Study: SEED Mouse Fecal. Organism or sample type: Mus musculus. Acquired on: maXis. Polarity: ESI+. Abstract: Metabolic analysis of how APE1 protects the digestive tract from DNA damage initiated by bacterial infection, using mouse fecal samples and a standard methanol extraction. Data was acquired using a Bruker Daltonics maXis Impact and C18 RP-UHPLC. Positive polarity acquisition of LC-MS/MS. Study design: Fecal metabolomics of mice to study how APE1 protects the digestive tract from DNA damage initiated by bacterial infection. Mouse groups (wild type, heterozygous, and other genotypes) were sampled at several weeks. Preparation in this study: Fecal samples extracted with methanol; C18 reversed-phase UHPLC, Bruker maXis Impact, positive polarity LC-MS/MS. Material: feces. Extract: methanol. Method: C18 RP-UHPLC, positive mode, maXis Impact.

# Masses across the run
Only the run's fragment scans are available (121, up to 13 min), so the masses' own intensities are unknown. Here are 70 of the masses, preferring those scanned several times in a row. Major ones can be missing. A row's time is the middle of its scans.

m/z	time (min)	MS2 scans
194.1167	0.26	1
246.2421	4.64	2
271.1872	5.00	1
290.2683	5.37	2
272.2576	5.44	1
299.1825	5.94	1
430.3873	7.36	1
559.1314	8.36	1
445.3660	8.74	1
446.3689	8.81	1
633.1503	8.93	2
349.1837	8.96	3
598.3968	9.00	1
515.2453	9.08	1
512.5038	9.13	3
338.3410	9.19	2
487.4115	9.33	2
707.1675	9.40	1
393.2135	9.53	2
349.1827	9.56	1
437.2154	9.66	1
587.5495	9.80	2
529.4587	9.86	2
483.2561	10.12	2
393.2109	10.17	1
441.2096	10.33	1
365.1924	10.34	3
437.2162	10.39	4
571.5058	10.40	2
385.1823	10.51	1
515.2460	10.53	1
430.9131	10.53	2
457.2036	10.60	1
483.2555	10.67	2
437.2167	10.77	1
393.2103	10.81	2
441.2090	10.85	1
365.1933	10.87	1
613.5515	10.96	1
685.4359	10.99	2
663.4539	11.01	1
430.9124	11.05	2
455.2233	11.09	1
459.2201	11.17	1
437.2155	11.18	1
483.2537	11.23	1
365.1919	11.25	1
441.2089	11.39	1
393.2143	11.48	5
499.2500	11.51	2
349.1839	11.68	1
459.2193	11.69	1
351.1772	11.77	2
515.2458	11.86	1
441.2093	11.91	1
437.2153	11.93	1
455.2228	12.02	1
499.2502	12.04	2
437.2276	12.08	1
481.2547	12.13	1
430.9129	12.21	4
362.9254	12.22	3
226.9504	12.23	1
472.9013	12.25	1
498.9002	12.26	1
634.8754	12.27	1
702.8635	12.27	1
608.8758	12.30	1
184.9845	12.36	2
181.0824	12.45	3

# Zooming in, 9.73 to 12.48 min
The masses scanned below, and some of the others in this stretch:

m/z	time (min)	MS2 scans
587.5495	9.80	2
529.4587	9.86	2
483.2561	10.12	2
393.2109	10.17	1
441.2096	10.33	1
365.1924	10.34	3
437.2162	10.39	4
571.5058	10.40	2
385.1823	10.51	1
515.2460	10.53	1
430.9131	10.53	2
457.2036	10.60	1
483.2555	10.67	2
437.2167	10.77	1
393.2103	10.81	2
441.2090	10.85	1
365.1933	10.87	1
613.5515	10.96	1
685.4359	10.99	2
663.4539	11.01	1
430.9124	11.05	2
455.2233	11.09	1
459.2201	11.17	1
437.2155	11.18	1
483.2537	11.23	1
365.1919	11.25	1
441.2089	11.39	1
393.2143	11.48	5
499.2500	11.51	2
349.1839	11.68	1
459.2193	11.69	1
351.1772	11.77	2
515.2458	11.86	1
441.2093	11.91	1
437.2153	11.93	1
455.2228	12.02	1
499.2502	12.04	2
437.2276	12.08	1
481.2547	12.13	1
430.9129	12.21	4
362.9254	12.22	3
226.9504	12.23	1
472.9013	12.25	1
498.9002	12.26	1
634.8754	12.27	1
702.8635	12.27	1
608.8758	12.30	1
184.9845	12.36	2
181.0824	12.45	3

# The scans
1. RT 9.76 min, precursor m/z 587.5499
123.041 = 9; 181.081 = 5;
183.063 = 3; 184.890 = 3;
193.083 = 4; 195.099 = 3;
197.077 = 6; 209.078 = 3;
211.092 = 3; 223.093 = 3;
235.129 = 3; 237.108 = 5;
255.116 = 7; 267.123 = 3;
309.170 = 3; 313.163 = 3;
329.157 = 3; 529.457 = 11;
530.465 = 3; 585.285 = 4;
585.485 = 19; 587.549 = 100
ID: Best ion formula, uncertain: C36H72N2NaO2+. Another ion of the same compound would help confirm this.

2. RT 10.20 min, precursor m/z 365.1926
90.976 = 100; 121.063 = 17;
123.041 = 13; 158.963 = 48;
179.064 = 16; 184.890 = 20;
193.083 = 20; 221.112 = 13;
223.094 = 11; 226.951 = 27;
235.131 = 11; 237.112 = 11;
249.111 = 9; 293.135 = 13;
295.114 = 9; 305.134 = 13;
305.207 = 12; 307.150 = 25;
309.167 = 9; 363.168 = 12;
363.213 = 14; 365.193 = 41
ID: Best ion formula, uncertain: C18H30NaO6+. This spectrum alone may not be enough to confirm it. Much of the strong signal is not assigned to this ion.

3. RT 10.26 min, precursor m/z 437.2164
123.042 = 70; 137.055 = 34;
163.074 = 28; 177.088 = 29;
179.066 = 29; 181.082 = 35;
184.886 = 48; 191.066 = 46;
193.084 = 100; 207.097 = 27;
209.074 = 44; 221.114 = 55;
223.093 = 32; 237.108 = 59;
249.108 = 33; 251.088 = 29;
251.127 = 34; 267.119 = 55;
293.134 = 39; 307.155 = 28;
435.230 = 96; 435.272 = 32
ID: Best ion formula, uncertain: C21H34NaO8+. A better scan would help confirm this. Estimated probability 0.68.
Peak assignments:
  207.097: C10H16NaO3+
  249.108: C12H18NaO4+ (loss of C9H16O4)
  251.088: C11H16NaO5+ (loss of C10H18O3)
  293.134: C14H22NaO5+ (loss of C7H12O3)

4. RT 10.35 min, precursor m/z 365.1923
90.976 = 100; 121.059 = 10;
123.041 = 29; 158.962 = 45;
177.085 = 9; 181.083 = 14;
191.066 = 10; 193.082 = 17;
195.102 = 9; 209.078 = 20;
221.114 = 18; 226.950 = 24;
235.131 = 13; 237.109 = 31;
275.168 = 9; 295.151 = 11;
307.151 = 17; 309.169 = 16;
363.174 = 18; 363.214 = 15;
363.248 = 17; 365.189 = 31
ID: Best ion formula, uncertain: C18H30NaO6+. This spectrum alone may not be enough to confirm it.

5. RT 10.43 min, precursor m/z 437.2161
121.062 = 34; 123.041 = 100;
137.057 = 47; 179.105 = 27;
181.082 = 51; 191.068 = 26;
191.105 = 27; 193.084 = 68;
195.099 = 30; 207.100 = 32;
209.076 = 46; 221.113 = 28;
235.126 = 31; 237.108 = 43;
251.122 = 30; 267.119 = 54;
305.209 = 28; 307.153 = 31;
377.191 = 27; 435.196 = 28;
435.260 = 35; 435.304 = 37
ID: Likely formula C21H34O8 ([M+Na]+, ion C21H34NaO8+). A better scan would help confirm this. Estimated probability 0.74.
Peak assignments:
  377.191: C19H30NaO6+ (loss of C2H4O2)

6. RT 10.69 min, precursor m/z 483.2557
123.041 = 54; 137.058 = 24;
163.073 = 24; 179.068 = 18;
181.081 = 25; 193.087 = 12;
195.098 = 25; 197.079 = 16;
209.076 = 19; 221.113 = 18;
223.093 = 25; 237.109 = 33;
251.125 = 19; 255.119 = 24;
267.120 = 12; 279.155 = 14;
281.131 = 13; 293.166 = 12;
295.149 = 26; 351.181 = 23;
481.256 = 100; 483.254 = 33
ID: Best ion formula, uncertain: C23H40NaO9+. A better scan would help confirm this. Estimated probability 0.69.
Peak assignments:
  163.073: C8H12NaO2+
  279.155: C14H24NaO4+
  295.149: C14H24NaO5+ (loss of C9H16O4)
  351.181: C17H28NaO6+ (loss of C6H12O3)
  483.254: precursor

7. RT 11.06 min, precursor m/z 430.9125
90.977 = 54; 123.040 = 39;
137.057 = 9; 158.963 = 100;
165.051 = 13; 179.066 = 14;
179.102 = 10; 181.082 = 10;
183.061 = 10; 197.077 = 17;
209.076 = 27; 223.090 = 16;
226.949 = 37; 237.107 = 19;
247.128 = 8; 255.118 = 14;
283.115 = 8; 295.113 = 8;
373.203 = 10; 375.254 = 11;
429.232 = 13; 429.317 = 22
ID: Likely salt cluster ion. A better scan would help confirm this. Estimated probability 0.78.

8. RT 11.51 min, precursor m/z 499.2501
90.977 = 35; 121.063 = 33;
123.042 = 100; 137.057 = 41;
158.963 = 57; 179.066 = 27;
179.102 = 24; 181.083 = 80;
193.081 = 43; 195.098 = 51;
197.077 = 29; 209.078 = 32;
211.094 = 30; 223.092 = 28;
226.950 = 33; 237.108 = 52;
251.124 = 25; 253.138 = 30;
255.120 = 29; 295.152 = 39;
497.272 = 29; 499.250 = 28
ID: Best ion formula, uncertain: C23H40NaO10+. A better scan would help confirm this. Estimated probability 0.70.
Peak assignments:
  179.102: C9H16NaO2+
  211.094: C9H16NaO4+
  251.124: C12H20NaO4+
  499.250: precursor

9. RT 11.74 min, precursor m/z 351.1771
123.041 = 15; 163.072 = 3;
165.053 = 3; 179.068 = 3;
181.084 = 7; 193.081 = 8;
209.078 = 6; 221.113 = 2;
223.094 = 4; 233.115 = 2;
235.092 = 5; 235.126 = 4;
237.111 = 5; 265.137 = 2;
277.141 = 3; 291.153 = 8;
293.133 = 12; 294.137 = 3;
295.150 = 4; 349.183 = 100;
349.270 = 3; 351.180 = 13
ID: Best ion formula, uncertain: C17H28NaO6+. This spectrum alone may not be enough to confirm it. Much of the strong signal is not assigned to this ion.

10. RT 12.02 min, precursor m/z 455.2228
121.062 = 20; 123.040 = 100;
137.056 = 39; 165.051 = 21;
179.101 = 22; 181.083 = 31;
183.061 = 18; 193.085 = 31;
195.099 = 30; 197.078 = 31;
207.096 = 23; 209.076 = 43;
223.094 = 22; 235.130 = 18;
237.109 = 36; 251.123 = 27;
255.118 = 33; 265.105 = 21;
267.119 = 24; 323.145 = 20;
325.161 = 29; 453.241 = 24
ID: Likely formula C21H36O9 ([M+Na]+, ion C21H36NaO9+). A better scan would help confirm this. Estimated probability 0.71.
Peak assignments:
  165.051: C7H10NaO3+
  251.123: C12H20NaO4+
  265.105: C12H18NaO5+ (loss of C9H18O4)
  323.145: C15H24NaO6+ (loss of C6H12O3)

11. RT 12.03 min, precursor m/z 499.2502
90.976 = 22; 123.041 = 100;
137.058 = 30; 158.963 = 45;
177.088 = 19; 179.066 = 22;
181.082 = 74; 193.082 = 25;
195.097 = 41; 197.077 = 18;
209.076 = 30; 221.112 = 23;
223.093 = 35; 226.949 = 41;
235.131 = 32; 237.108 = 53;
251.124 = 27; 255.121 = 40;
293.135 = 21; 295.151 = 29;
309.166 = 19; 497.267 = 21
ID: Best ion formula, uncertain: C23H40NaO10+. A better scan would help confirm this. Estimated probability 0.71.
Peak assignments:
  251.124: C12H20NaO4+
  293.135: C14H22NaO5+
  309.166: C15H26NaO5+ (loss of C8H14O5)

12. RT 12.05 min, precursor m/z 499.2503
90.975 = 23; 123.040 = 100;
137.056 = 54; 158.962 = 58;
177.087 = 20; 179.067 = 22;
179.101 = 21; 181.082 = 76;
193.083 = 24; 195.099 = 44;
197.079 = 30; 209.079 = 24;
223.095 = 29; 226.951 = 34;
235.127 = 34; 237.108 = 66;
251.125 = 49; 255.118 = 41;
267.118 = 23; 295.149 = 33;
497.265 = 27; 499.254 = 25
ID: Best ion formula, uncertain: C23H40NaO10+. A better scan would help confirm this. Estimated probability 0.72.
Peak assignments:
  251.125: C12H20NaO4+
  295.149: C14H24NaO5+
  499.254: precursor

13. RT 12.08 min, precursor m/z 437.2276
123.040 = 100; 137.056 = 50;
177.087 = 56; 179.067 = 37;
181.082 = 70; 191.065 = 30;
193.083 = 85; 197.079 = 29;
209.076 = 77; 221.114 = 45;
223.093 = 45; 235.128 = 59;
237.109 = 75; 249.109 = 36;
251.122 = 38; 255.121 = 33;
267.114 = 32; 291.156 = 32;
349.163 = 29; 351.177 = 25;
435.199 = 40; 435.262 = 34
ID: Formula candidates: C22H33N2O7+ 0.10. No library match.

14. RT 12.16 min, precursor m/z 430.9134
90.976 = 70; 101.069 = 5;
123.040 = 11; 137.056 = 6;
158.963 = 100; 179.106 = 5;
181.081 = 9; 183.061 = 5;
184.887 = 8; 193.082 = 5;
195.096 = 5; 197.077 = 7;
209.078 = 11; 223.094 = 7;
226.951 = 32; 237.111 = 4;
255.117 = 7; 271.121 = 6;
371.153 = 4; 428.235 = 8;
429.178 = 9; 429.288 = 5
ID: Likely salt cluster ion. Estimated probability 0.80.

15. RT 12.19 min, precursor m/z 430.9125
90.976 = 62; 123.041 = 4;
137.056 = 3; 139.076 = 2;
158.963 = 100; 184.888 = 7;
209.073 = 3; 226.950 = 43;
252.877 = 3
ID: Likely salt cluster ion. Estimated probability 0.80.

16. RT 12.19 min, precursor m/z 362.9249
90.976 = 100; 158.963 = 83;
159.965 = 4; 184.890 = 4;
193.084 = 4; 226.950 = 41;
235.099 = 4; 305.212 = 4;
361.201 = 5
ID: Likely salt cluster ion. Estimated probability 0.94.

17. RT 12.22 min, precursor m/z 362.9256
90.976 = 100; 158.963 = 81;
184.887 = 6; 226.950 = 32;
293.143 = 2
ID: Likely salt cluster ion. Estimated probability 0.80.

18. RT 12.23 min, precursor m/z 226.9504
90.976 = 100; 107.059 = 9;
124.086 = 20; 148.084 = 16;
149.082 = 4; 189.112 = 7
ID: Likely salt cluster ion. A better scan would help confirm this. Estimated probability 0.95.

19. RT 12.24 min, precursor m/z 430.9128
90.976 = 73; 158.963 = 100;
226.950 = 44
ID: Likely salt cluster ion. Estimated probability 0.80.

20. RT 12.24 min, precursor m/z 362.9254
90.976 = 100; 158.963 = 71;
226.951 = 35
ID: Likely salt cluster ion. Estimated probability 0.94.

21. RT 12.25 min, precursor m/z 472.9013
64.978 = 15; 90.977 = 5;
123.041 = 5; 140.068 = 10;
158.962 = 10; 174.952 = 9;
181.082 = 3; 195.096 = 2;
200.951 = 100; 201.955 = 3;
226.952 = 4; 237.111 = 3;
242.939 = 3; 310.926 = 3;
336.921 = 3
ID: Likely inorganic or metal-containing ion. Estimated probability 0.80.

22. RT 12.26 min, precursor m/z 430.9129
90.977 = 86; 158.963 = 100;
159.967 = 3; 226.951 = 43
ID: Likely salt cluster ion. Estimated probability 0.80.

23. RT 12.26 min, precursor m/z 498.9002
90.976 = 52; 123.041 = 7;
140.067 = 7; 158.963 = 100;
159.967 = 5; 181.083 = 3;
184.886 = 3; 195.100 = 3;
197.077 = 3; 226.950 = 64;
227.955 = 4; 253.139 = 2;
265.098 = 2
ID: Likely salt cluster ion. Estimated probability 0.96.

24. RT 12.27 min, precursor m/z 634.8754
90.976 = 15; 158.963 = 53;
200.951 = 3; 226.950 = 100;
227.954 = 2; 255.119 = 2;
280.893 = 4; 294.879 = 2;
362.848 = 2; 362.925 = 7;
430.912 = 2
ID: Likely salt cluster ion. Estimated probability 0.80.

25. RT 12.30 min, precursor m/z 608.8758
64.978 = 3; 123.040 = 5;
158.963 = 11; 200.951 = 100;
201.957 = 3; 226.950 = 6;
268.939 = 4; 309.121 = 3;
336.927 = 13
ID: Likely inorganic or metal-containing ion. Estimated probability 0.80.

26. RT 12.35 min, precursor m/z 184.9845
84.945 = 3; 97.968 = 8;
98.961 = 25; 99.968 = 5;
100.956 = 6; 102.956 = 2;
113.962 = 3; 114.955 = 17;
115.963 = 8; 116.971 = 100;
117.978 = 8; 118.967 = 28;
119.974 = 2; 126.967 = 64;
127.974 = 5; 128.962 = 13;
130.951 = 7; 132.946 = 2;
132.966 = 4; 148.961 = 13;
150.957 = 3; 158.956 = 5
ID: Likely inorganic or metal-containing ion. Estimated probability 0.80.

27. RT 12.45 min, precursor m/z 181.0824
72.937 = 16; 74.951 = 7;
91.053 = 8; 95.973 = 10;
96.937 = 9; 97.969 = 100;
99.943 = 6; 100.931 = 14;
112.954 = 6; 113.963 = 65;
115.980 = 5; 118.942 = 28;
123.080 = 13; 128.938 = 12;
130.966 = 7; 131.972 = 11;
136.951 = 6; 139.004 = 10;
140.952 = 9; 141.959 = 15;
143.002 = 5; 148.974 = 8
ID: Likely inorganic or metal-containing ion. Estimated probability 0.80.

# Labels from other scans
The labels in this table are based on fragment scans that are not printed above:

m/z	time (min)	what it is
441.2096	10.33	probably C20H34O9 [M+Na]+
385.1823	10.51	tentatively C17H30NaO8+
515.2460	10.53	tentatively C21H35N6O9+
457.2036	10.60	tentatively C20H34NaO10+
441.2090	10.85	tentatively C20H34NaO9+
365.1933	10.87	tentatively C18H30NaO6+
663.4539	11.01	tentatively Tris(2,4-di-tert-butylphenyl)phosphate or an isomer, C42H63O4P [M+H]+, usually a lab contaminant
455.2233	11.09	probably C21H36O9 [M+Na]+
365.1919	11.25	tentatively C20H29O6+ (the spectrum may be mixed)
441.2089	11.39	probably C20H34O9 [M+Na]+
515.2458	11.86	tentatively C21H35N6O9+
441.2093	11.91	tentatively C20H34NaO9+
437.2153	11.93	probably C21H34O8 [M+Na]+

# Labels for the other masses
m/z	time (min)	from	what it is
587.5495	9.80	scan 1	tentatively C36H72N2NaO2+
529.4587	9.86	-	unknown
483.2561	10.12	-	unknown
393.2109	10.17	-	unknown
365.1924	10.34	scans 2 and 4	tentatively C18H30NaO6+ (the spectrum may be mixed)
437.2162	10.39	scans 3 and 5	probably C21H34O8 [M+Na]+
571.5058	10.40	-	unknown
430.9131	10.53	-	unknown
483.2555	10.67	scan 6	tentatively C23H40NaO9+
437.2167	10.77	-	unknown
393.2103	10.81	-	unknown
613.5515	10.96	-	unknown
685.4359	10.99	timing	probably [M+Na]+ of the molecule that gives 663.4539 (tentatively Tris(2,4-di-tert-butylphenyl)phosphate or an isomer), usually a lab contaminant
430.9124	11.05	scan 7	probably a salt cluster ion
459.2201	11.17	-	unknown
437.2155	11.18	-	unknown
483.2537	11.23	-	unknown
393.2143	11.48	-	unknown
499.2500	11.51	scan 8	tentatively C23H40NaO10+
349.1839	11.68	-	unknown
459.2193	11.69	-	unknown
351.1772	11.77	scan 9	tentatively C17H28NaO6+ (the spectrum may be mixed)
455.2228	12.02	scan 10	probably C21H36O9 [M+Na]+
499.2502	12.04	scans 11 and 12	tentatively C23H40NaO10+
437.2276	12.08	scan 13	unknown
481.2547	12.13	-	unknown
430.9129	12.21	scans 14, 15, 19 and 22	probably a salt cluster ion
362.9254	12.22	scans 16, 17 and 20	probably a salt cluster ion
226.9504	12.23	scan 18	probably a salt cluster ion
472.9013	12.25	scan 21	probably an inorganic or metal-containing ion
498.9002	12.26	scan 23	probably a salt cluster ion
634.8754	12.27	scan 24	probably a salt cluster ion
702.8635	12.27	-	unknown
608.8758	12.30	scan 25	probably an inorganic or metal-containing ion
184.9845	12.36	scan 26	probably an inorganic or metal-containing ion
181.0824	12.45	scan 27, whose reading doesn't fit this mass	unknown

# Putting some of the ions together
- At 11.01 min, 2 masses probably come from one molecule, tentatively Tris(2,4-di-tert-butylphenyl)phosphate or an isomer (C42H63O4P), usually a lab contaminant: 663.4539 [M+H]+ and 685.4359 [M+Na]+.